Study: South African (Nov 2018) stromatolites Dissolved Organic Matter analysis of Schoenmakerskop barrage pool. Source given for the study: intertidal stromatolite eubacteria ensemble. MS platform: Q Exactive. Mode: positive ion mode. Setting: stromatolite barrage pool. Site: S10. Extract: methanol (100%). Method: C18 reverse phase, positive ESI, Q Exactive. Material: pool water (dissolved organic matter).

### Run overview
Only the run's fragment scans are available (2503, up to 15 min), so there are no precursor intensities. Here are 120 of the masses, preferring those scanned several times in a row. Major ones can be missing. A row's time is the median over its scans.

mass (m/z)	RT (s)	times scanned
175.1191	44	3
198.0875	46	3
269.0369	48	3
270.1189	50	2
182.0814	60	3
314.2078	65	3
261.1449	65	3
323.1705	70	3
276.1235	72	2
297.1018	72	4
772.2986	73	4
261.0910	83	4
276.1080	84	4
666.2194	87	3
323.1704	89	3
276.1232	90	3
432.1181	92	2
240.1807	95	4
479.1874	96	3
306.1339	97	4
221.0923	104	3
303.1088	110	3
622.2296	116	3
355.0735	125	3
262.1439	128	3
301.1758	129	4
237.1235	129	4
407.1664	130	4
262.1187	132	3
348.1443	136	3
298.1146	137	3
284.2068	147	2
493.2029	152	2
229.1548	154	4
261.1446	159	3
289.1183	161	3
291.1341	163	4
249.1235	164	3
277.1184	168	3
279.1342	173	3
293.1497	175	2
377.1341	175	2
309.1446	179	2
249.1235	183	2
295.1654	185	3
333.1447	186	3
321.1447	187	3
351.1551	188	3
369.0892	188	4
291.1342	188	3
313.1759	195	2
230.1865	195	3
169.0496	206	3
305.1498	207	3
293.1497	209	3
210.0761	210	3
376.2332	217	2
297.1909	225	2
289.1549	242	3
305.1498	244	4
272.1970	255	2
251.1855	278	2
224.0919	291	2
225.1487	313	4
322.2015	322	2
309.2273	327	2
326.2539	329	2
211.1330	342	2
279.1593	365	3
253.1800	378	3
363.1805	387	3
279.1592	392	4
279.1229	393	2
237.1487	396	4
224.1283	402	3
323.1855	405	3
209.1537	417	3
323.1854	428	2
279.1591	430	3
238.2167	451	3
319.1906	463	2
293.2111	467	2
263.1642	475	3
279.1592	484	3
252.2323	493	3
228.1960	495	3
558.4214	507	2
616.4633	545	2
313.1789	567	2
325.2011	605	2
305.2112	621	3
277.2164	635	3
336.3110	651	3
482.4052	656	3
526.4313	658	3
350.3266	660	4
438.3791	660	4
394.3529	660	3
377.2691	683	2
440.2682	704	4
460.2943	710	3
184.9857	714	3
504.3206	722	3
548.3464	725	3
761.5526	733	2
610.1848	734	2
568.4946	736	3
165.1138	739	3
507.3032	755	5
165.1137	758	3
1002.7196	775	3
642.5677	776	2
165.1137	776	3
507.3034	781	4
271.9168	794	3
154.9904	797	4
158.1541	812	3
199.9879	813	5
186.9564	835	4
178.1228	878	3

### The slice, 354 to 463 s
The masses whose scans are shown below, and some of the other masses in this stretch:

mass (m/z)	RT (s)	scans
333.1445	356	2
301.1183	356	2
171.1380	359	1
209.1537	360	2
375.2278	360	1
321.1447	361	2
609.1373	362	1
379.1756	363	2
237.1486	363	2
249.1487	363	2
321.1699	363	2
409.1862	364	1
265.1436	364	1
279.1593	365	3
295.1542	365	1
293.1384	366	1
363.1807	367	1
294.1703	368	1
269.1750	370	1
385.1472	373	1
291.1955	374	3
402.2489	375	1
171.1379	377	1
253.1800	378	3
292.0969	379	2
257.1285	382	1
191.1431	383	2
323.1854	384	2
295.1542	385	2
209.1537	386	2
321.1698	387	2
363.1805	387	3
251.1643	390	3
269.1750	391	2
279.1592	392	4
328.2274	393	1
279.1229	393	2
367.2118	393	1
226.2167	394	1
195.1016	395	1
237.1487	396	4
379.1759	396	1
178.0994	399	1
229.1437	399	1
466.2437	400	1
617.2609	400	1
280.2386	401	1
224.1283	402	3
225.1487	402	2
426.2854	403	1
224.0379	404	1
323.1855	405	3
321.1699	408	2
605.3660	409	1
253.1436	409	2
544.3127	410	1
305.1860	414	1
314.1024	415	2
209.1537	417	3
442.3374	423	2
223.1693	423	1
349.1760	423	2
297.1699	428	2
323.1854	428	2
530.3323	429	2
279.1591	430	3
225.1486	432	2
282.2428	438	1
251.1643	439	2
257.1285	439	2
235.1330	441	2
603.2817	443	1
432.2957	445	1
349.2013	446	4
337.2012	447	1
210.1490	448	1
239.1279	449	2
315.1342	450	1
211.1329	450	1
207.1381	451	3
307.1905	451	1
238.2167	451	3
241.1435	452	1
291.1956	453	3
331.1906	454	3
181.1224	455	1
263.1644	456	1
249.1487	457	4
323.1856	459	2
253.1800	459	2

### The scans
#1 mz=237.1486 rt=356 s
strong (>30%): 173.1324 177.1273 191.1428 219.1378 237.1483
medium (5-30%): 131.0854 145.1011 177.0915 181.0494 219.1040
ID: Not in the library, but it fragments like parthenolide (C=C1C(=O)OC2C1CCC(C)=CCCC1(C)OC21) offset by -12.0000 = -C. That gives C14H20O3 ([M+H]+). Treat the relationship as a lead only.
Peak formulas, by exact mass:
131.0854 = C10H11+
145.1011 = C11H13+ loss of C3H8O3
173.1324 = C13H17+ loss of CH2O2 + H2O
177.0915 = C11H13O2+ loss of C3H8O
177.1273 = C12H17O+ loss of C2H4O2
191.1428 = C13H19O+ loss of CH2O2
219.1378 = C14H19O2+ loss of H2O
237.1483 = precursor

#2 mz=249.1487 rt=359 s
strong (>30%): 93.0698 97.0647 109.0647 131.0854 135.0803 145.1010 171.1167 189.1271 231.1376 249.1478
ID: The ion is C15H21O3+.
Peak formulas, by exact mass:
93.0698 = C7H9+
97.0647 = C6H9O+
109.0647 = C7H9O+
131.0854 = C10H11+
135.0803 = C9H11O+
145.1010 = C11H13+
171.1167 = C13H15+ loss of C2H6O3
189.1271 = C13H17O+ loss of C2H4O2
231.1376 = C15H19O2+ loss of H2O
249.1478 = precursor

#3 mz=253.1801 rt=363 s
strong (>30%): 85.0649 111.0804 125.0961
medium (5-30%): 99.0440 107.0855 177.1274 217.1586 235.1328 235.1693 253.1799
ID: The ion is C15H25O3+.
Peak formulas, by exact mass:
85.0649 = C5H9O+
99.0440 = C5H7O2+
107.0855 = C8H11+
111.0804 = C7H11O+
125.0961 = C8H13O+
177.1274 = C12H17O+ loss of C3H8O2
217.1586 = C15H21O+ loss of 2 H2O
235.1693 = C15H23O2+ loss of H2O
253.1799 = precursor

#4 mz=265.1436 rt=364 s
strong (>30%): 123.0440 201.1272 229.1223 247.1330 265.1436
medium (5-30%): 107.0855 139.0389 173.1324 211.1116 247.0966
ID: Ion C15H21O4+, likely [M+H]+ of C15H20O4; structure open.
Peak formulas, by exact mass:
107.0855 = C8H11+
123.0440 = C7H7O2+
139.0389 = C7H7O3+
173.1324 = C13H17+ loss of C2H4O4
201.1272 = C14H17O+ loss of CH2O2 + H2O
211.1116 = C15H15O+ loss of 3 H2O
229.1223 = C15H17O2+ loss of 2 H2O
247.1330 = C15H19O3+ loss of H2O
265.1436 = precursor

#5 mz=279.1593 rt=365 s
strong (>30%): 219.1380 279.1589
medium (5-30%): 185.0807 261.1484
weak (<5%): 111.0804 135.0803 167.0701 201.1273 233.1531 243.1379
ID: The ion is C16H23O4+.
Peak formulas, by exact mass:
111.0804 = C7H11O+
185.0807 = C9H13O4+ loss of C7H10
219.1380 = C14H19O2+ loss of C2H4O2
261.1484 = C16H21O3+ loss of H2O
279.1589 = precursor

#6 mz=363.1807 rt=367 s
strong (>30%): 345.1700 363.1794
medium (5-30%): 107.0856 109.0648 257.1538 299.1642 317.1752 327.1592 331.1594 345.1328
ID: Ion C20H27O6+, likely [M+H]+ of C20H26O6; structure open.
Peak formulas, by exact mass:
107.0856 = C8H11+
109.0648 = C7H9O+
257.1538 = C17H21O2+
299.1642 = C19H23O3+ loss of CH2O2 + H2O
317.1752 = C19H25O4+ loss of CH2O2
327.1592 = C20H23O4+ loss of 2 H2O
345.1700 = C20H25O5+ loss of H2O
363.1794 = precursor

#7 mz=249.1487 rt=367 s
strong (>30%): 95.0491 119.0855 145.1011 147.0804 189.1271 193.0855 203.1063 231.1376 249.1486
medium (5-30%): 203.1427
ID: Formula only (level 4): ion C15H21O3+; adduct uncertain.
Peak formulas, by exact mass:
95.0491 = C6H7O+
119.0855 = C9H11+
145.1011 = C11H13+
147.0804 = C10H11O+
189.1271 = C13H17O+ loss of C2H4O2
193.0855 = C11H13O3+ loss of C4H8
203.1063 = C13H15O2+ loss of C2H6O
203.1427 = C14H19O+ loss of CH2O2
231.1376 = C15H19O2+ loss of H2O
249.1486 = precursor

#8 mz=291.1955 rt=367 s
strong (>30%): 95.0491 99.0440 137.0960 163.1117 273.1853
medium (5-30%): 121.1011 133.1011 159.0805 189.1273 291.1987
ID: The ion is C18H27O3+.
Peak formulas, by exact mass:
95.0491 = C6H7O+
99.0440 = C5H7O2+
133.1011 = C10H13+
137.0960 = C9H13O+
159.0805 = C11H11O+
163.1117 = C11H15O+
189.1273 = C13H17O+
273.1853 = C18H25O2+ loss of H2O
291.1987 = precursor

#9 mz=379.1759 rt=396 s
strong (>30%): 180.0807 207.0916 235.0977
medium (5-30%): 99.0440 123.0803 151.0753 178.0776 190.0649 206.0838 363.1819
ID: The ion is C20H27O7+. A better scan would help confirm this. Much of the strong signal is not assigned to this ion.

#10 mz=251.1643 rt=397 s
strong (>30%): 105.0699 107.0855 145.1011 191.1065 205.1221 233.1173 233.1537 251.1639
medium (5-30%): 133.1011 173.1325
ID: The ion is C15H23O3+.
Peak formulas, by exact mass:
105.0699 = C8H9+
107.0855 = C8H11+
133.1011 = C10H13+
145.1011 = C11H13+
173.1325 = C13H17+ loss of C2H6O3
191.1065 = C12H15O2+ loss of C3H8O
205.1221 = C13H17O2+ loss of C2H6O
233.1537 = C15H21O2+ loss of H2O
251.1639 = precursor

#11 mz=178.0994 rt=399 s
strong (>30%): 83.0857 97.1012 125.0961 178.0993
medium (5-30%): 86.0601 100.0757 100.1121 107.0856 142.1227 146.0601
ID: [M+H]+ of C8H16ClNO; best candidate, uncertain: 8-chlorooctanamide, NC(=O)CCCCCCCCl.
Peak formulas, by exact mass:
83.0857 = C6H11+ loss of C2H6ClNO
86.0601 = C4H8NO+ loss of C4H9Cl
97.1012 = C7H13+ loss of CH4ClNO
100.0757 = C5H10NO+ loss of C3H7Cl
100.1121 = C6H14N+ loss of C2H3ClO
142.1227 = C8H16NO+ loss of HCl
178.0993 = precursor
Ranked candidates for C8H16ClNO [M+H]+:
8-chlorooctanamide, NC(=O)CCCCCCCCl 0.64
something else 0.36

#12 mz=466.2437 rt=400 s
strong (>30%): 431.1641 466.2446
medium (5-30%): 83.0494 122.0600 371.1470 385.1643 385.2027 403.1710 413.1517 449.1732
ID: Best ion formula, uncertain: C24H36NO8+. A better scan would help confirm this.

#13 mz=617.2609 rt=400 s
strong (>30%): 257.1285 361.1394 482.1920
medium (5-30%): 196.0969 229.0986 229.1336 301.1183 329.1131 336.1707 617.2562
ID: Ion C33H37N4O8+, likely [M+H]+ of C33H36N4O8; structure open. Likely class: Tetrapyrroles and derivatives.
Peak formulas, by exact mass:
196.0969 = C10H14NO3+
229.1336 = C14H17N2O+
257.1285 = C15H17N2O2+
301.1183 = C16H17N2O4+
329.1131 = C17H17N2O5+
336.1707 = C20H22N3O2+
361.1394 = C18H21N2O6+
482.1920 = C25H28N3O7+
617.2562 = precursor

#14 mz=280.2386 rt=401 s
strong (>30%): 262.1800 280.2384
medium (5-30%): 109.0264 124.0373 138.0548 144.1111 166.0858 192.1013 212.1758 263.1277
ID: Losses from the precursor: C5H8 to 212.1758. Formula: undetermined. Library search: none.

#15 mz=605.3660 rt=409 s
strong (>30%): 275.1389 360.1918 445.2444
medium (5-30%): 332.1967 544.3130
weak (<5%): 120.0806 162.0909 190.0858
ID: Best ion formula, uncertain: C30H49N6O7+.
Peak formulas, by exact mass:
275.1389 = C15H19N2O3+
332.1967 = C18H26N3O3+
360.1918 = C19H26N3O4+
445.2444 = C23H33N4O5+
544.3130 = C28H42N5O6+ loss of C2H7NO

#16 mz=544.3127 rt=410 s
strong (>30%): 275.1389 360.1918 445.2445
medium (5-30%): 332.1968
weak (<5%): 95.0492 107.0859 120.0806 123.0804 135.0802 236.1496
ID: Formula: undetermined. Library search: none.

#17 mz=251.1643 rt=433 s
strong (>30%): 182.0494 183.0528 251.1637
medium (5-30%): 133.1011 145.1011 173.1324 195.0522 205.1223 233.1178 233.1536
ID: Best ion formula, uncertain: C15H23O3+.
Peak formulas, by exact mass:
133.1011 = C10H13+
145.1011 = C11H13+
173.1324 = C13H17+ loss of C2H6O3
205.1223 = C13H17O2+ loss of C2H6O
233.1536 = C15H21O2+ loss of H2O
251.1637 = precursor

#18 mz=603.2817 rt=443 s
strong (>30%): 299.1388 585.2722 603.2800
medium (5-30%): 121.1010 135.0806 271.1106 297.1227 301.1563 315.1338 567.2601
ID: Ion C33H39N4O7+, likely [M+H]+ of C33H38N4O7; structure open.
Peak formulas, by exact mass:
135.0806 = C9H11O+
297.1227 = C17H17N2O3+
299.1388 = C17H19N2O3+
301.1563 = C20H19N3+•
315.1338 = C17H19N2O4+
567.2601 = C33H35N4O5+ loss of 2 H2O
585.2722 = C33H37N4O6+ loss of H2O
603.2800 = precursor
Ranked candidates for C33H38N4O7 [M+H]+:
CCC1=C(C)C(C=c2[nH]c(=Cc3[nH]c(C=C4NC(=O)C(C)=C4CCO)c(C)c3CCC(=O)O)c(CCC(=O)O)c2C)=NC1=O 0.15
CCC1=C(C)C(=CC2=NC(=Cc3[nH]c(C=C4NC(=O)C(C)=C4C(C)O)c(C)c3CCC(=O)O)C(CCC(=O)O)=C2C)NC1=O (in silico) 0.03
something else 0.82

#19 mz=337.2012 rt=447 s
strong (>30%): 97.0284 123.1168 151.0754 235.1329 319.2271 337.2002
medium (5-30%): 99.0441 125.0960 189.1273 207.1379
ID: The ion is C19H29O5+.
Peak formulas, by exact mass:
97.0284 = C5H5O2+
99.0441 = C5H7O2+
123.1168 = C9H15+
125.0960 = C8H13O+
151.0754 = C9H11O2+
189.1273 = C13H17O+
207.1379 = C13H19O2+
235.1329 = C14H19O3+
337.2002 = precursor

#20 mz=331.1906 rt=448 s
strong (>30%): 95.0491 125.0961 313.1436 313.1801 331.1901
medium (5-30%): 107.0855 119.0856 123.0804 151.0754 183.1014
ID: The ion is C20H27O4+.
Peak formulas, by exact mass:
95.0491 = C6H7O+
107.0855 = C8H11+
119.0856 = C9H11+
123.0804 = C8H11O+
125.0961 = C8H13O+
151.0754 = C9H11O2+
183.1014 = C10H15O3+
313.1801 = C20H25O3+ loss of H2O
331.1901 = precursor

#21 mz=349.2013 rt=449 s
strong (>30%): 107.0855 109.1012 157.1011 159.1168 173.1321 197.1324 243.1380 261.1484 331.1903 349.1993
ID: The ion is C20H29O5+.
Peak formulas, by exact mass:
107.0855 = C8H11+
109.1012 = C8H13+
157.1011 = C12H13+
159.1168 = C12H15+
173.1321 = C13H17+
197.1324 = C15H17+
243.1380 = C16H19O2+
261.1484 = C16H21O3+ loss of C4H8O2
331.1903 = C20H27O4+ loss of H2O
349.1993 = precursor

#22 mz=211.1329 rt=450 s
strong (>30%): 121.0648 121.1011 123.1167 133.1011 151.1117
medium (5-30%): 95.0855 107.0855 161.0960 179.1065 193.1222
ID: Ion C12H19O3+, likely [M+H]+ of C12H18O3; structure open.
Peak formulas, by exact mass:
95.0855 = C7H11+
107.0855 = C8H11+
121.0648 = C8H9O+ loss of C4H10O2
123.1167 = C9H15+ loss of C3H4O3
133.1011 = C10H13+ loss of C2H6O3
151.1117 = C10H15O+ loss of C2H4O2
161.0960 = C11H13O+
179.1065 = C11H15O2+ loss of CH4O
193.1222 = C12H17O2+ loss of H2O

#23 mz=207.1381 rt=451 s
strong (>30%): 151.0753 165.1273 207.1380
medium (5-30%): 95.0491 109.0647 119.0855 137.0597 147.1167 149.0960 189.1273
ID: The ion is C13H19O2+.
Peak formulas, by exact mass:
95.0491 = C6H7O+
109.0647 = C7H9O+ loss of C6H10O
119.0855 = C9H11+ loss of C4H8O2
137.0597 = C8H9O2+ loss of C5H10
147.1167 = C11H15+ loss of C2H4O2
149.0960 = C10H13O+ loss of C3H6O
151.0753 = C9H11O2+ loss of C4H8
165.1273 = C11H17O+ loss of C2H2O
189.1273 = C13H17O+ loss of H2O
207.1380 = precursor

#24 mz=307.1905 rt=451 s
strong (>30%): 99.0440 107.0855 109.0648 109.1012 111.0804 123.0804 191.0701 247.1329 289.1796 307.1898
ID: The ion is C18H27O4+.
Peak formulas, by exact mass:
99.0440 = C5H7O2+
107.0855 = C8H11+
109.0648 = C7H9O+
109.1012 = C8H13+
111.0804 = C7H11O+
123.0804 = C8H11O+
191.0701 = C11H11O3+
247.1329 = C15H19O3+ loss of C3H8O
289.1796 = C18H25O3+ loss of H2O
307.1898 = precursor

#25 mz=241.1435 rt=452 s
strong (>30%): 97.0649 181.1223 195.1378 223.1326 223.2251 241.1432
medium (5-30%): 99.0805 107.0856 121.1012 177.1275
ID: Ion C13H21O4+, likely [M+H]+ of C13H20O4; structure open.
Peak formulas, by exact mass:
97.0649 = C6H9O+
99.0805 = C6H11O+
107.0856 = C8H11+
177.1275 = C12H17O+ loss of CH2O2 + H2O
181.1223 = C11H17O2+ loss of C2H4O2
195.1378 = C12H19O2+ loss of CH2O2
223.1326 = C13H19O3+ loss of H2O
241.1432 = precursor

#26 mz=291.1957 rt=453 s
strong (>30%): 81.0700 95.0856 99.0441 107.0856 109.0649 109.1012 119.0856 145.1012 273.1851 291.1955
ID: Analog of nandrolone (CC12CCC3C4=C(CCC3C1CCC2O)CC(=O)CC4); mass difference +15.9949, +O. Formula C18H26O3, [M+H]+. The scaffold is a hypothesis.
Peak formulas, by exact mass:
81.0700 = C6H9+
95.0856 = C7H11+
99.0441 = C5H7O2+
107.0856 = C8H11+
109.0649 = C7H9O+
109.1012 = C8H13+
119.0856 = C9H11+
145.1012 = C11H13+
273.1851 = C18H25O2+ loss of H2O
291.1955 = precursor

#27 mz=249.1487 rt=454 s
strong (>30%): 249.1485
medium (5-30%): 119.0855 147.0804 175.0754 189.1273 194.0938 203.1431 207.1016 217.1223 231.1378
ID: Ion C15H21O3+, likely [M+H]+ of C15H20O3; structure open.
Peak formulas, by exact mass:
119.0855 = C9H11+
147.0804 = C10H11O+
175.0754 = C11H11O2+ loss of C4H10O
189.1273 = C13H17O+ loss of C2H4O2
194.0938 = C11H14O3+•
203.1431 = C14H19O+ loss of CH2O2
207.1016 = C12H15O3+ loss of C3H6
217.1223 = C14H17O2+ loss of CH4O
231.1378 = C15H19O2+ loss of H2O
249.1485 = precursor

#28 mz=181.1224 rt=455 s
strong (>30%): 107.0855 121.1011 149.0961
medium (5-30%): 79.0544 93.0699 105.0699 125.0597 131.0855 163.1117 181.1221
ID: The ion is C11H17O2+.
Peak formulas, by exact mass:
79.0544 = C6H7+
93.0699 = C7H9+ loss of C4H8O2
105.0699 = C8H9+ loss of C3H8O2
107.0855 = C8H11+ loss of C3H6O2
125.0597 = C7H9O2+ loss of C4H8
131.0855 = C10H11+
149.0961 = C10H13O+ loss of CH4O
163.1117 = C11H15O+ loss of H2O
181.1221 = precursor

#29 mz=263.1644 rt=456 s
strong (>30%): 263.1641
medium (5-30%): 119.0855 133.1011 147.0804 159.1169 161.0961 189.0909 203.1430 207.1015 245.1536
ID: The ion is C16H23O3+.
Peak formulas, by exact mass:
119.0855 = C9H11+
133.1011 = C10H13+
147.0804 = C10H11O+
159.1169 = C12H15+
161.0961 = C11H13O+
189.0909 = C12H13O2+ loss of C4H10O
203.1430 = C14H19O+ loss of C2H4O2
207.1015 = C12H15O3+ loss of C4H8
245.1536 = C16H21O2+ loss of H2O
263.1641 = precursor

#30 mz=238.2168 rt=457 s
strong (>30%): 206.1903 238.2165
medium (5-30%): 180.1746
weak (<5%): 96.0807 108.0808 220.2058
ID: The ion is C15H28NO+.
Peak formulas, by exact mass:
108.0808 = C7H10N+
180.1746 = C12H22N+ loss of C3H6O
206.1903 = C14H24N+ loss of CH4O
238.2165 = precursor

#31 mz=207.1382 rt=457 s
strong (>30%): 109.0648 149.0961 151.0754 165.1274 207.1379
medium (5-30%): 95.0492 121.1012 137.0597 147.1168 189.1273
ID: The ion is C13H19O2+.
Peak formulas, by exact mass:
95.0492 = C6H7O+
109.0648 = C7H9O+ loss of C6H10O
137.0597 = C8H9O2+ loss of C5H10
147.1168 = C11H15+ loss of C2H4O2
149.0961 = C10H13O+ loss of C3H6O
151.0754 = C9H11O2+ loss of C4H8
165.1274 = C11H17O+ loss of C2H2O
189.1273 = C13H17O+ loss of H2O
207.1379 = precursor

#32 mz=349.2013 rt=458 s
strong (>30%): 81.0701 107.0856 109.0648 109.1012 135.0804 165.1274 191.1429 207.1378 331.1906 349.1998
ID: The ion is C20H29O5+.
Peak formulas, by exact mass:
81.0701 = C6H9+
107.0856 = C8H11+
109.0648 = C7H9O+
109.1012 = C8H13+
135.0804 = C9H11O+
165.1274 = C11H17O+
191.1429 = C13H19O+
207.1378 = C13H19O2+
331.1906 = C20H27O4+ loss of H2O
349.1998 = precursor

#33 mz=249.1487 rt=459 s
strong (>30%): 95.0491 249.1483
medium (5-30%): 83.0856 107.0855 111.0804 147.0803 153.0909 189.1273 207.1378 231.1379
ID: The ion is C15H21O3+.
Peak formulas, by exact mass:
83.0856 = C6H11+
95.0491 = C6H7O+
107.0855 = C8H11+
111.0804 = C7H11O+
147.0803 = C10H11O+
153.0909 = C9H13O2+ loss of C6H8O
189.1273 = C13H17O+ loss of C2H4O2
207.1378 = C13H19O2+ loss of C2H2O
231.1379 = C15H19O2+ loss of H2O
249.1483 = precursor

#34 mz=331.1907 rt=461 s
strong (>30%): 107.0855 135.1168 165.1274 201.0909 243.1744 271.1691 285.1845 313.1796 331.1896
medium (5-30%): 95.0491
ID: The ion is C20H27O4+.
Peak formulas, by exact mass:
95.0491 = C6H7O+
107.0855 = C8H11+
135.1168 = C10H15+
165.1274 = C11H17O+
201.0909 = C13H13O2+
243.1744 = C17H23O+ loss of C3H4O3
271.1691 = C18H23O2+ loss of C2H4O2
285.1845 = C19H25O2+ loss of CH2O2
313.1796 = C20H25O3+ loss of H2O
331.1896 = precursor

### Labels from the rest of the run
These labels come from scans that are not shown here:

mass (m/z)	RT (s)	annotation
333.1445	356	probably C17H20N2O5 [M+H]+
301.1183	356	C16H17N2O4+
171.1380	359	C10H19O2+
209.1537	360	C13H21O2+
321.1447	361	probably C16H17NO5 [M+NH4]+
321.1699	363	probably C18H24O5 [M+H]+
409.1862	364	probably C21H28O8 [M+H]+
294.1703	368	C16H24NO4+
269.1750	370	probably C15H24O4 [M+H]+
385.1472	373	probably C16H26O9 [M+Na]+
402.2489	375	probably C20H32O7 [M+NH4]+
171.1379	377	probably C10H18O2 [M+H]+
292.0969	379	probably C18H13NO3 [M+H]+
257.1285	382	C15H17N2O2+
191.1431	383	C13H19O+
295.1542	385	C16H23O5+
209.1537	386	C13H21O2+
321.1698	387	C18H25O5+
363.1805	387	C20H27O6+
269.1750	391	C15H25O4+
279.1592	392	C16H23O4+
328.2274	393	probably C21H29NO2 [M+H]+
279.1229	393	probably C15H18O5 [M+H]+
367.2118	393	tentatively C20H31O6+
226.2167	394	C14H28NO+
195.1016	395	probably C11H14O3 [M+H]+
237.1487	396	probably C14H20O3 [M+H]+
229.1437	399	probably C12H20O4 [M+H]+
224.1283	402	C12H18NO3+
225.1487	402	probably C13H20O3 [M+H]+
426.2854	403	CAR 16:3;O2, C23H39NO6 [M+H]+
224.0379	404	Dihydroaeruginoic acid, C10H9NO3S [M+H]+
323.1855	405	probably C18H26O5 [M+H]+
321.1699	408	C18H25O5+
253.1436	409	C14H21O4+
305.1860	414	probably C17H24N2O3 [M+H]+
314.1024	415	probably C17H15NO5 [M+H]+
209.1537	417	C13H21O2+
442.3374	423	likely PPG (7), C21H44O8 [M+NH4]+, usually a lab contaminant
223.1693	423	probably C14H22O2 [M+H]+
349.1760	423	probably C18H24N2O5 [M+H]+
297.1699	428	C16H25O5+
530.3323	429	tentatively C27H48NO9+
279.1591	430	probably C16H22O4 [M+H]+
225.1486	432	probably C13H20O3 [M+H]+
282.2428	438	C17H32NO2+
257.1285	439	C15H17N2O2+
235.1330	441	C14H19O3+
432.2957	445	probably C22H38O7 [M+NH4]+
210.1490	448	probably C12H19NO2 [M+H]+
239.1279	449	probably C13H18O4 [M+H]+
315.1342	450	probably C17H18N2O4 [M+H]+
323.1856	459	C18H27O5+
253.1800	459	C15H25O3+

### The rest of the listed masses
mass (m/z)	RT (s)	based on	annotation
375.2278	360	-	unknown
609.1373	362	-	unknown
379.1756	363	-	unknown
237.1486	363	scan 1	probably C14H20O3 [M+H]+
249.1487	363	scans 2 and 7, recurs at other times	C15H21O3+ (perhaps background, or a peak's tail)
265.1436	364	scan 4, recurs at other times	probably C15H20O4 [M+H]+ (perhaps background, or a peak's tail)
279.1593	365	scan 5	C16H23O4+
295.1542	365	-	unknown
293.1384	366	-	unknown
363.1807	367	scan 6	probably C20H26O6 [M+H]+
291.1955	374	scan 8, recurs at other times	C18H27O3+ (perhaps background, or a peak's tail)
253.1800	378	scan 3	C15H25O3+
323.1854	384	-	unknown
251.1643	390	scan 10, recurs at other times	C15H23O3+ (perhaps background, or a peak's tail)
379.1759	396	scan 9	probably C20H27O7+ (the spectrum may be mixed)
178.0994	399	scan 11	tentatively 8-chlorooctanamide, C8H16ClNO [M+H]+
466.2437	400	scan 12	tentatively C24H36NO8+
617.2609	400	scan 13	probably C33H36N4O8 [M+H]+
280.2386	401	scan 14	unknown
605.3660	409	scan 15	tentatively C30H49N6O7+
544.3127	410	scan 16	unknown
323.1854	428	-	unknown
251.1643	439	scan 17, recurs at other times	tentatively C15H23O3+ (perhaps background, or a peak's tail)
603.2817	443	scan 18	probably C33H38N4O7 [M+H]+
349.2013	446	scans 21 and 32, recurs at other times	C20H29O5+ (perhaps background, or a peak's tail)
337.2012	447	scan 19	C19H29O5+
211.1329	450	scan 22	probably C12H18O3 [M+H]+
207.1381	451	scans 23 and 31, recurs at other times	C13H19O2+ (perhaps background, or a peak's tail)
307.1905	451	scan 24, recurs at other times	C18H27O4+ (perhaps background, or a peak's tail)
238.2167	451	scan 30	C15H28NO+
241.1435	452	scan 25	probably C13H20O4 [M+H]+
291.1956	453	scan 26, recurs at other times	probably C18H26O3 [M+H]+ (perhaps background, or a peak's tail)
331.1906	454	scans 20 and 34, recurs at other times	C20H27O4+ (perhaps background, or a peak's tail)
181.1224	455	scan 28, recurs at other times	C11H17O2+ (perhaps background, or a peak's tail)
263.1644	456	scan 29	C16H23O3+
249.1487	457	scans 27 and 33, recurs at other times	probably C15H20O3 [M+H]+ (perhaps background, or a peak's tail)